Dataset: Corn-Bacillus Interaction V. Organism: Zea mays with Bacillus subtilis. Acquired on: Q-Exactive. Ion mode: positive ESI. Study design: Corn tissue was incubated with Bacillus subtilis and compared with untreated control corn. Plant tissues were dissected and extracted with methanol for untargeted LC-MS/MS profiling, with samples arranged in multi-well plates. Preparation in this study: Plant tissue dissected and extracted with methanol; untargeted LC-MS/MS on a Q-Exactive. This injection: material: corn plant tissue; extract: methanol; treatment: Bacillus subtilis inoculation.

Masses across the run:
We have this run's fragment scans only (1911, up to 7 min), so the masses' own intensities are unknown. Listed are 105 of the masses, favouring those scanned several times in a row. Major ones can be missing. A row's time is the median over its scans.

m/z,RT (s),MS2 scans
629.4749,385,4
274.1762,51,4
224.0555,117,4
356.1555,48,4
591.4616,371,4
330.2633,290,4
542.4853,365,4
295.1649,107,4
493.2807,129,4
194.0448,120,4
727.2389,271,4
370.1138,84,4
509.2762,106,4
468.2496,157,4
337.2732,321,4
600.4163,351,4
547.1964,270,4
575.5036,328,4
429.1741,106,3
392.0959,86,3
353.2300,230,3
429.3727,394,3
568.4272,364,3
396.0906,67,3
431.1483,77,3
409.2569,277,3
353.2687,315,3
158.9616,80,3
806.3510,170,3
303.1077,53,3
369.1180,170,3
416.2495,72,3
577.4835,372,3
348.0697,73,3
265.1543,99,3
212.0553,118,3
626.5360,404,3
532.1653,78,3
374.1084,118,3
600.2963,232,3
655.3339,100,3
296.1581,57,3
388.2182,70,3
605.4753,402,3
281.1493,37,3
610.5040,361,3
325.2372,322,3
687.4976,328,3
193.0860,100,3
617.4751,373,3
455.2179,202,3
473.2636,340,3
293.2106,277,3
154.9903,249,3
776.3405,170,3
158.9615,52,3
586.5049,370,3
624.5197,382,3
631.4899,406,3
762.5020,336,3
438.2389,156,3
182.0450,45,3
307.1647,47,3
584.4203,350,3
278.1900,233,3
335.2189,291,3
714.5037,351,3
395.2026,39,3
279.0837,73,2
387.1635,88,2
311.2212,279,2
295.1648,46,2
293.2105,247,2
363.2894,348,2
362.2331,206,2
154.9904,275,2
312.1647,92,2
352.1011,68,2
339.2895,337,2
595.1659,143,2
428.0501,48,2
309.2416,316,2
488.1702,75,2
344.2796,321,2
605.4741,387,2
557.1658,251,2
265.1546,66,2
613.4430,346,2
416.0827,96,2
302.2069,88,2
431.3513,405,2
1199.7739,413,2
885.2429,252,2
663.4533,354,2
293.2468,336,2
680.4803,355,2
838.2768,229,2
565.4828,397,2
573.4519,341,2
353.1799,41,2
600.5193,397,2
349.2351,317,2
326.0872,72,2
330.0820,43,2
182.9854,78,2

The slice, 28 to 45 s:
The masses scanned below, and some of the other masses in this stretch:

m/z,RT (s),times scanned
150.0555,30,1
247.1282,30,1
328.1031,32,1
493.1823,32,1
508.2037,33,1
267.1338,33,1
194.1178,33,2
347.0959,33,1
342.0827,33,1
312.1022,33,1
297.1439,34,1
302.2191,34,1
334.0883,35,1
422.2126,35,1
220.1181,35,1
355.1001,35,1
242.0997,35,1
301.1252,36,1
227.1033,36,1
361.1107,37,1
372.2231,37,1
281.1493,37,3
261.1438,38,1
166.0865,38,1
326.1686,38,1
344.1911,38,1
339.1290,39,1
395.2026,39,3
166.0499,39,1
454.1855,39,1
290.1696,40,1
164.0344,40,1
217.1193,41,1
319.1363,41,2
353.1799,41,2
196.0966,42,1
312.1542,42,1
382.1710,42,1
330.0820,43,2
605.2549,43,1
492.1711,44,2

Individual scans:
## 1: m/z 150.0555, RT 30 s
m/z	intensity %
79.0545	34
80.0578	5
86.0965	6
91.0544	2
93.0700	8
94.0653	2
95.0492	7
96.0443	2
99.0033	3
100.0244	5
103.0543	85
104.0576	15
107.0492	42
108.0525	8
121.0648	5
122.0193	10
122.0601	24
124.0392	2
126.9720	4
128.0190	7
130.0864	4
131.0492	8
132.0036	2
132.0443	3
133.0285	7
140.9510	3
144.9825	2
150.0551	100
Ion formula C8H8NO2+; adduct and structure open.

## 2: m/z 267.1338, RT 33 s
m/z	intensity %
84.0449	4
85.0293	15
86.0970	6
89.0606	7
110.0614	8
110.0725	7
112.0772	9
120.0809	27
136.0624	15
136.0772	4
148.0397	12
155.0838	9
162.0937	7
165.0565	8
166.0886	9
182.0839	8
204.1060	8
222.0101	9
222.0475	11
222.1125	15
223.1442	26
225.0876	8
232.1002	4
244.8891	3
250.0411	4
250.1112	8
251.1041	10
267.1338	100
Ion formula probably C13H19N2O4+. This scan alone may not settle the call. Estimated probability 0.74.
Annotated peaks: m/z 267.1338 C13H19N2O4+ precursor; m/z 251.1041 C12H15N2O4+ (CH4 lost); m/z 225.0876 C10H13N2O4+ (C3H6 lost); m/z 223.1442 C12H19N2O2+ (CO2 lost); m/z 222.1125 C12H16NO3+ (CH3NO lost); m/z 182.0839 C12H10N2+•; m/z 165.0565 C12H7N+•; m/z 148.0397 C8H6NO2+; m/z 136.0624 C7H8N2O+•; m/z 120.0809 C8H10N+; m/z 89.0606 C4H9O2+; m/z 86.0970 C5H12N+; m/z 85.0293 C4H5O2+; m/z 84.0449 C4H6NO+

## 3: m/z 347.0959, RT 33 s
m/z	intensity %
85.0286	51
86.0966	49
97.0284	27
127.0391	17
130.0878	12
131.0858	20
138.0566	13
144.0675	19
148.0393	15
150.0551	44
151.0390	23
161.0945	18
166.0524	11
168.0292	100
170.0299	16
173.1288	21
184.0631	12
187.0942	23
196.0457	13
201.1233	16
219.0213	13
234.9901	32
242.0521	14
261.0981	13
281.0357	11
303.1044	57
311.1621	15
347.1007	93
Small ions: 131.0858 C10H11+, 86.0966 C5H12N+, 85.0286 C4H5O2+. Possible markers: 86.0966 (leucine or isoleucine immonium).

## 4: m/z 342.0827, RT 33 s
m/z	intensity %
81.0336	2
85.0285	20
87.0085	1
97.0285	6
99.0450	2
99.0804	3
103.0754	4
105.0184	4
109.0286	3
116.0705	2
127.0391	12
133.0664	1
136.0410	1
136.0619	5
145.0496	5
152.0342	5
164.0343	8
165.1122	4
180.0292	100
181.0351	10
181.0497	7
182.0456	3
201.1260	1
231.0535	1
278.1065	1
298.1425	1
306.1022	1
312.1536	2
C14H16NO9+; most likely C14H15NO9 as [M+H]+. No structure assigned. Estimated probability 0.85.
Annotated peaks: m/z 181.0497 C9H9O4+; m/z 180.0292 C8H6NO4+; m/z 164.0343 C8H6NO3+; m/z 152.0342 C7H6NO3+; m/z 145.0496 C6H9O4+; m/z 127.0391 C6H7O3+; m/z 97.0285 C5H5O2+; m/z 85.0285 C4H5O2+

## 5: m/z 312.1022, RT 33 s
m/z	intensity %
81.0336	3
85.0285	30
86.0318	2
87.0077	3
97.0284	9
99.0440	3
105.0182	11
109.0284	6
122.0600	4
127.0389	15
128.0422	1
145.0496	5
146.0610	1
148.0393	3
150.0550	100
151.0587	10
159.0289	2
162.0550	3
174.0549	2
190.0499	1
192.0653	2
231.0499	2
Ranked ion formulas (unconfirmed): C13H18N3O4S+, score 0.09. Small ions: 105.0182 C3H5O4+, 85.0285 C4H5O2+.

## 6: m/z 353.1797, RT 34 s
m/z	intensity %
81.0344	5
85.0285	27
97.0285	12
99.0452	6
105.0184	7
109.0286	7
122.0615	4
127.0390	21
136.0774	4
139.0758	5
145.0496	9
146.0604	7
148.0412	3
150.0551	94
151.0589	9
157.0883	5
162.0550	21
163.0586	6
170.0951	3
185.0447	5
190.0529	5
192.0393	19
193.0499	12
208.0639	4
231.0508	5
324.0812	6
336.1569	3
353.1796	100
Ion formula probably C14H26N4NaO5+. This ion alone may not settle the call. Estimated probability 0.73.
Annotated peaks: m/z 353.1796 C14H26N4NaO5+ precursor; m/z 162.0550 C9H8NO2+; m/z 150.0551 C8H8NO2+; m/z 146.0604 C9H8NO+; m/z 139.0758 C8H11O2+; m/z 127.0390 C6H7O3+; m/z 109.0286 C6H5O2+; m/z 99.0452 C5H7O2+; m/z 97.0285 C5H5O2+; m/z 85.0285 C4H5O2+; m/z 81.0344 C5H5O+

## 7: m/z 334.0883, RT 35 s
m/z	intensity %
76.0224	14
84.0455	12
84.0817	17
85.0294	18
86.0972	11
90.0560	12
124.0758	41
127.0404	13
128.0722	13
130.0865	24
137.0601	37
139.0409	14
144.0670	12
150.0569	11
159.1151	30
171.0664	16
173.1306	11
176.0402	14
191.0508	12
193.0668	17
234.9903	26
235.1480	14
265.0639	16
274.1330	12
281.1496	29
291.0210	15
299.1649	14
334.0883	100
Small ions: 90.0560 C3H8NO2+, 86.0972 C5H12N+, 85.0294 C4H5O2+, 84.0817 C5H10N+, 84.0455 C4H6NO+. Possible markers: 86.0972 (leucine or isoleucine immonium), 84.0817 (lysine or pipecolate immonium), 84.0455 (glutamate or glutamine fragment).

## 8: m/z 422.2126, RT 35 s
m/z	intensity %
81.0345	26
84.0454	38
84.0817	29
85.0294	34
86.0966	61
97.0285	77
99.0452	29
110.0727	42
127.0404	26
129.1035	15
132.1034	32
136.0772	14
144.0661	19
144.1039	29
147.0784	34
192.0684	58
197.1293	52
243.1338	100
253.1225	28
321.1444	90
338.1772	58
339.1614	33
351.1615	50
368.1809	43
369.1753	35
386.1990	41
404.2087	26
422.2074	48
Ion formula probably C17H32N3O9+. Estimated probability 0.70.
Annotated peaks: m/z 368.1809 C17H26N3O6+ (3 H2O lost); m/z 321.1444 C16H21N2O5+; m/z 243.1338 C11H19N2O4+; m/z 197.1293 C10H17N2O2+; m/z 192.0684 C13H8N2+•; m/z 147.0784 C8H9N3+•; m/z 144.0661 C6H10NO3+; m/z 99.0452 C5H7O2+; m/z 97.0285 C5H5O2+; m/z 86.0966 C5H12N+; m/z 85.0294 C4H5O2+; m/z 84.0817 C5H10N+; m/z 84.0454 C4H6NO+; m/z 81.0345 C5H5O+

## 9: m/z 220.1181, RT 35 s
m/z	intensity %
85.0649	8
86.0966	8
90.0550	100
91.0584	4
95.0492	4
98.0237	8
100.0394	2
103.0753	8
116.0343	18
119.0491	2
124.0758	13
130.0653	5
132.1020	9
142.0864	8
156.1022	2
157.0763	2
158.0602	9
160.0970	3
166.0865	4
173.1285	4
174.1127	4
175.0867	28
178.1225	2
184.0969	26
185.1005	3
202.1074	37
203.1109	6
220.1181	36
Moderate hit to pantothenic acid, CC(C)(CO)C(O)C(=O)NCCC(=O)O; C9H17NO5 as [M+H]+. The formula is firmer than the structure.
Annotated peaks: m/z 220.1181 C9H18NO5+ precursor; m/z 202.1074 C9H16NO4+ (H2O lost); m/z 184.0969 C9H14NO3+ (2 H2O lost); m/z 174.1127 C8H16NO3+ (CH2O2 lost); m/z 166.0865 C9H12NO2+ (3 H2O lost); m/z 160.0970 C7H14NO3+ (C2H4O2 lost); m/z 156.1022 C8H14NO2+ (CH2O2 + H2O lost); m/z 142.0864 C7H12NO2+ (C2H6O3 lost); m/z 124.0758 C7H10NO+; m/z 116.0343 C4H6NO3+; m/z 103.0753 C5H11O2+; m/z 100.0394 C4H6NO2+; m/z 98.0237 C4H4NO2+; m/z 95.0492 C6H7O+; m/z 90.0550 C3H8NO2+; m/z 86.0966 C5H12N+; m/z 85.0649 C5H9O+

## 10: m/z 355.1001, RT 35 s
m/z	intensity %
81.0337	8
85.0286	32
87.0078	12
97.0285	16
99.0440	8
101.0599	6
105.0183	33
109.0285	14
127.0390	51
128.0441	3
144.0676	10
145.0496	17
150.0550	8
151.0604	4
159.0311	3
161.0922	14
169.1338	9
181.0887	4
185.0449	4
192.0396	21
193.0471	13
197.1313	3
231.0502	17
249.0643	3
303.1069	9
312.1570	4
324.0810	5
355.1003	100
C14H20NaO9+; most likely C14H20O9 as [M+Na]+. No structure assigned. Estimated probability 0.87.
Annotated peaks: m/z 355.1003 C14H20NaO9+ precursor; m/z 231.0502 C9H11O7+; m/z 193.0471 C8H10NaO4+; m/z 192.0396 C8H9NaO4+•; m/z 185.0449 C8H9O5+; m/z 145.0496 C6H9O4+; m/z 127.0390 C6H7O3+; m/z 109.0285 C6H5O2+; m/z 105.0183 C3H5O4+; m/z 101.0599 C5H9O2+; m/z 99.0440 C5H7O2+; m/z 97.0285 C5H5O2+; m/z 87.0078 C3H3O3+; m/z 85.0286 C4H5O2+; m/z 81.0337 C5H5O+
Ranked candidates for C14H20O9 [M+Na]+: 7% Koaburaside, COc1cc(OC2OC(CO)C(O)C(O)C2O)cc(OC)c1O; 4% Leonuriside A, COc1cc(O)cc(OC)c1OC1OC(CO)C(O)C(O)C1O; 89% something else

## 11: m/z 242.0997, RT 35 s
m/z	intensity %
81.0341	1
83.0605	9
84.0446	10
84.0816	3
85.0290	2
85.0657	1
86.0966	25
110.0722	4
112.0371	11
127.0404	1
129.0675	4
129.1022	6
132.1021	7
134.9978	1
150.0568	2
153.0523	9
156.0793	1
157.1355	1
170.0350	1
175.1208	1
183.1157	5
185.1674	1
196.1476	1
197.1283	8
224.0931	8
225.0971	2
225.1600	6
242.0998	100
Elutes with scan 9, and the two masses fit one molecule, C9H17NO5, as [M+H]+ there and [M+Na]+ here. Tentatively pantothenic acid, CC(C)(CO)C(O)C(=O)NCCC(=O)O (C9H17NO5, [M+Na]+). Estimated probability 0.57.
Annotated peaks: m/z 242.0998 C9H17NNaO5+ precursor; m/z 153.0523 C6H10NaO3+ (C3H7NO2 lost); m/z 132.1021 C6H14NO2+; m/z 112.0371 C3H7NNaO2+; m/z 86.0966 C5H12N+; m/z 85.0657 C5H9O+; m/z 85.0290 C4H5O2+; m/z 84.0816 C5H10N+; m/z 84.0446 C4H6NO+; m/z 81.0341 C5H5O+
Ranked candidates for C9H17NO5 [M+Na]+: 57% pantothenic acid, CC(C)(CO)C(O)C(=O)NCCC(=O)O; 43% something else

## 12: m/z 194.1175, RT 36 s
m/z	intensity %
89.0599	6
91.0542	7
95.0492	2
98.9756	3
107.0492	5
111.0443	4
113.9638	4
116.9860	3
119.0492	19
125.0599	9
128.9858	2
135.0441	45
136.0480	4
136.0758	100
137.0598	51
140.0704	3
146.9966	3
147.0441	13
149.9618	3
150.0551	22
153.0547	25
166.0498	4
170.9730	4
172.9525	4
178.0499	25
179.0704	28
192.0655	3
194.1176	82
C11H16NO2+; most likely C11H15NO2 as [M+H]+. No structure assigned. Estimated probability 0.84.
Annotated peaks: m/z 194.1176 C11H16NO2+ precursor; m/z 150.0551 C8H8NO2+ (C3H8 lost); m/z 137.0598 C8H9O2+ (C3H7N lost); m/z 136.0758 C8H10NO+ (C3H6O lost); m/z 135.0441 C8H7O2+ (C3H9N lost); m/z 125.0599 C7H9O2+ (C4H7N lost); m/z 119.0492 C8H7O+ (C3H9NO lost); m/z 111.0443 C6H7O2+ (C5H9N lost); m/z 107.0492 C7H7O+ (C4H9NO lost); m/z 91.0542 C7H7+
Ranked candidates for C11H15NO2 [M+H]+: 11% 4-(2,4-dimethyl-1,3-oxazolidin-2-yl)phenol, CC1COC(C)(c2ccc(O)cc2)N1; 89% something else

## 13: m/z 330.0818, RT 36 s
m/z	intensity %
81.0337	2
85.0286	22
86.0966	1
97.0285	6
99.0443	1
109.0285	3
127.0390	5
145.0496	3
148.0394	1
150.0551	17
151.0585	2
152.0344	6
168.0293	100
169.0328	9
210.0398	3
C13H16NO9+; most likely C13H15NO9 as [M+H]+. No structure assigned. Estimated probability 0.82.
Annotated peaks: m/z 168.0293 C7H6NO4+; m/z 152.0344 C7H6NO3+; m/z 150.0551 C8H8NO2+; m/z 127.0390 C6H7O3+; m/z 97.0285 C5H5O2+; m/z 85.0286 C4H5O2+

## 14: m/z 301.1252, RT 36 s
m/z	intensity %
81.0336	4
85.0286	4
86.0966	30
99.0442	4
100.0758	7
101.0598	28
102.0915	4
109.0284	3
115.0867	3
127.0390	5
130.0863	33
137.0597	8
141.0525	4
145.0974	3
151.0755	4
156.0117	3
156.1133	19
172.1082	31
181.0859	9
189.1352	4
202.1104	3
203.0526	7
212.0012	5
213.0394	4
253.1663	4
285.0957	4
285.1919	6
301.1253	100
Small ions: 115.0867 C5H11N2O+, 86.0966 C5H12N+, 85.0286 C4H5O2+. Possible markers: 86.0966 (leucine or isoleucine immonium).

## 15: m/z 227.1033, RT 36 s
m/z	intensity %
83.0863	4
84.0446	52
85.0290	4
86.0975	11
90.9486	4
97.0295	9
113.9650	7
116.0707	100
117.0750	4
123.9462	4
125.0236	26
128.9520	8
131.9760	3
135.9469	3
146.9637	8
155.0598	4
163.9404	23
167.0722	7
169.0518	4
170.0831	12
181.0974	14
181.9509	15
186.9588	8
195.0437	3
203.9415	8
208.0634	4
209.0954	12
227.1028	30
[M+H]+ of C10H14N2O4; a weak lead is PyroGlu-Pro, O=C1CCC(C(=O)N2CCCC2C(=O)O)N1 or something close to it. Estimated probability 0.59. Class: Carboxylic acids and derivatives.
Annotated peaks: m/z 227.1028 C10H15N2O4+ precursor; m/z 181.0974 C9H13N2O2+ (CH2O2 lost); m/z 155.0598 C10H7N2+; m/z 125.0236 C6H5O3+; m/z 116.0707 C5H10NO2+; m/z 97.0295 C5H5O2+; m/z 86.0975 C5H12N+; m/z 84.0446 C4H6NO+; m/z 83.0863 C6H11+
Ranked candidates for C10H14N2O4 [M+H]+: 19% PyroGlu-Pro, O=C1CCC(C(=O)N2CCCC2C(=O)O)N1; 5% CC1=NC(C(=O)N2CCCC2C(=O)O)CO1; 76% something else

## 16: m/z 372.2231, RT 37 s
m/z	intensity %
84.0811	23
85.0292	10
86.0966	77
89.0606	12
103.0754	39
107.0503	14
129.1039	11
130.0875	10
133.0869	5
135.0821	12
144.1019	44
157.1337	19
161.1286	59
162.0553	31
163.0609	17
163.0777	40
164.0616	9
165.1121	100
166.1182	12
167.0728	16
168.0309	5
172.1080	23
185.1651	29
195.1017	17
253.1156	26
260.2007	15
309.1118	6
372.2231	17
Small ions: 107.0503 C7H7O+, 89.0606 C4H9O2+, 86.0966 C5H12N+, 85.0292 C4H5O2+, 84.0811 C5H10N+. Possible markers: 86.0966 (leucine or isoleucine immonium), 84.0811 (lysine or pipecolate immonium).

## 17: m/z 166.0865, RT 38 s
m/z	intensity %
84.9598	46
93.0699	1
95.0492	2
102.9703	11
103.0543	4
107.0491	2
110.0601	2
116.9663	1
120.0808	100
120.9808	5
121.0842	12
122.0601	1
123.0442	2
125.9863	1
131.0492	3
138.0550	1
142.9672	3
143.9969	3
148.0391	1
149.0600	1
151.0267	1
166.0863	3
[M+H]+ of C9H11NO2, probably Phenylalanine, NC(Cc1ccccc1)C(=O)O. Estimated probability 0.83.
Annotated peaks: m/z 166.0863 C9H12NO2+ precursor; m/z 120.0808 C8H10N+ phenylalanine immonium; m/z 103.0543 C8H7+ (CH5NO2 lost)
Ranked candidates for C9H11NO2 [M+H]+: 83% Phenylalanine, NC(Cc1ccccc1)C(=O)O; 17% something else

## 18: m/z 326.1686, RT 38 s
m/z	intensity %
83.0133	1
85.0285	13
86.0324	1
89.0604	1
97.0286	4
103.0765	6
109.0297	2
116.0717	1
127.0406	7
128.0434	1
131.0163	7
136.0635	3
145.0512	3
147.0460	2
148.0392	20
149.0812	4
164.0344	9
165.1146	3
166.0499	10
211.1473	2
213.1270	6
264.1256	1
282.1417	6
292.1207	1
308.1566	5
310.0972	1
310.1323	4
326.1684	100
C13H25N3NaO5+; most likely C13H25N3O5 as [M+Na]+. No structure assigned. This ion alone may not settle the call. Estimated probability 0.86.
Annotated peaks: m/z 326.1684 C13H25N3NaO5+ precursor; m/z 308.1566 C13H23N3NaO4+ (H2O lost); m/z 282.1417 C11H21N3NaO4+ (C2H4O lost); m/z 166.0499 C8H8NO3+; m/z 165.1146 C10H15NO+•; m/z 164.0344 C8H6NO3+; m/z 149.0812 C6H13O4+; m/z 148.0392 C8H6NO2+; m/z 145.0512 C9H7NO+•; m/z 136.0635 C7H8N2O+•; m/z 127.0406 C9H5N+•; m/z 116.0717 C5H10NO2+; m/z 103.0765 C5H11O2+; m/z 97.0286 C5H5O2+; m/z 89.0604 C4H9O2+; m/z 85.0285 C4H5O2+; m/z 83.0133 C4H3O2+

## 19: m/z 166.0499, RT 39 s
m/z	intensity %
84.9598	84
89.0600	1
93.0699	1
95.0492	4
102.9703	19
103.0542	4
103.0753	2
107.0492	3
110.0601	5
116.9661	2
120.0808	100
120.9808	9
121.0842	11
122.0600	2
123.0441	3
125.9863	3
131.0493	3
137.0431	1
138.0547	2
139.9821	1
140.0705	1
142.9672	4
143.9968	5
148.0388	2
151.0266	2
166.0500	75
Ion formula probably C8H8NO3+. This scan alone may not settle the call. Much of the strong signal is not assigned to this ion.

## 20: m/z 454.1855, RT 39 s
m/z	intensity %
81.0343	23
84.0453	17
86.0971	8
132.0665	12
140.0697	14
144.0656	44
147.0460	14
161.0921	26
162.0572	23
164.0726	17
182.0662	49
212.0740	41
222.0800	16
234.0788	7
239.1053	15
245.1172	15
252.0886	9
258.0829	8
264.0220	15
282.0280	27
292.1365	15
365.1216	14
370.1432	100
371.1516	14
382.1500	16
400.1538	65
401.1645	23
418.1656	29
Neutral losses: 2 H2O to 418.1656, 3 H2O to 400.1538. Small ions: 144.0656 C6H10NO3+, 86.0971 C5H12N+, 84.0453 C4H6NO+, 81.0343 C5H5O+. Possible markers: 84.0453 (glutamate or glutamine fragment).

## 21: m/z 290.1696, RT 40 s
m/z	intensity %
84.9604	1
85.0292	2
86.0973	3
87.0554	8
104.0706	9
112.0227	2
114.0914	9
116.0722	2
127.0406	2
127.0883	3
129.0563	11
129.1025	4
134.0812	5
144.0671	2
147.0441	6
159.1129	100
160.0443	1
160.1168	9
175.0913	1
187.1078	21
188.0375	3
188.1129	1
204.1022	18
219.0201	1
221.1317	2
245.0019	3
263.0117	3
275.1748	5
Small ions: 134.0812 C5H12NO3+, 104.0706 C4H10NO2+, 87.0554 C3H7N2O+.

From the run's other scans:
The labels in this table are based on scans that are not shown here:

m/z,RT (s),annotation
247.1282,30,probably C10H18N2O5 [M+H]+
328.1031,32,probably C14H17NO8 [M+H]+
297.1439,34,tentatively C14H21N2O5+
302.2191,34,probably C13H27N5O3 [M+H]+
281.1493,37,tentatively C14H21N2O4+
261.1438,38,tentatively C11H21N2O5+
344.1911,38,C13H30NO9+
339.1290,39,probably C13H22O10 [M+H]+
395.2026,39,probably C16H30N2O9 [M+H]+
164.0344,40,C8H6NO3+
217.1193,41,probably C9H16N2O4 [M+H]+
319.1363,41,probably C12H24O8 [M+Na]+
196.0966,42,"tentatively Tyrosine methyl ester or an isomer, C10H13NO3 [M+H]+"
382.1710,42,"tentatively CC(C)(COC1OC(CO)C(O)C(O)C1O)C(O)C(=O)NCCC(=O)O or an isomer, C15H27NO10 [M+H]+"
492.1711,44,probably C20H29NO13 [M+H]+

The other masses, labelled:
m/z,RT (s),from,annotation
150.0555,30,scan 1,probably C8H8NO2+
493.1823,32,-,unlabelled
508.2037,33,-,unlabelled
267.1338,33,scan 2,tentatively C13H19N2O4+
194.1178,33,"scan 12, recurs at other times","probably C11H15NO2 [M+H]+ (perhaps background, or a peak's tail)"
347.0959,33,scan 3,unlabelled
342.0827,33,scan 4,probably C14H15NO9 [M+H]+
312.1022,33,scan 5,unlabelled
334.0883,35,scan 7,unlabelled
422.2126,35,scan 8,tentatively C17H32N3O9+
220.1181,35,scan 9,"tentatively pantothenic acid or an isomer, C9H17NO5 [M+H]+"
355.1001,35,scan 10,probably C14H20O9 [M+Na]+
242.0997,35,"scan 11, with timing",probably [M+Na]+ of the molecule that gives 220.1181 (tentatively pantothenic acid or an isomer)
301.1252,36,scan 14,unlabelled
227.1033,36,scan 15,"tentatively PyroGlu-Pro or an isomer, C10H14N2O4 [M+H]+"
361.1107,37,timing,probably [M+Na]+ of the molecule that gives 339.1290 (C13H22O10)
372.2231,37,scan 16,unlabelled
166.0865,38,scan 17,"likely Phenylalanine, C9H11NO2 [M+H]+"
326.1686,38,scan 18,probably C13H25N3O5 [M+Na]+
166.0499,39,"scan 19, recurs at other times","tentatively C8H8NO3+ (the spectrum may be mixed) (perhaps background, or a peak's tail)"
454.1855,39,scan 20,unlabelled
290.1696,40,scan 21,unlabelled
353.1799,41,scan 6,tentatively C14H26N4NaO5+
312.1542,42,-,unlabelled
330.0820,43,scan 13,probably C13H15NO9 [M+H]+
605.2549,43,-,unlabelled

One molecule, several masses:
- At 35 s, 2 masses probably come from one molecule, tentatively pantothenic acid or an isomer (C9H17NO5): 220.1181 [M+H]+ and 242.0997 [M+Na]+.
- At 39 s, 2 masses probably come from one molecule, C13H22O10: 339.1290 [M+H]+ and 361.1107 [M+Na]+.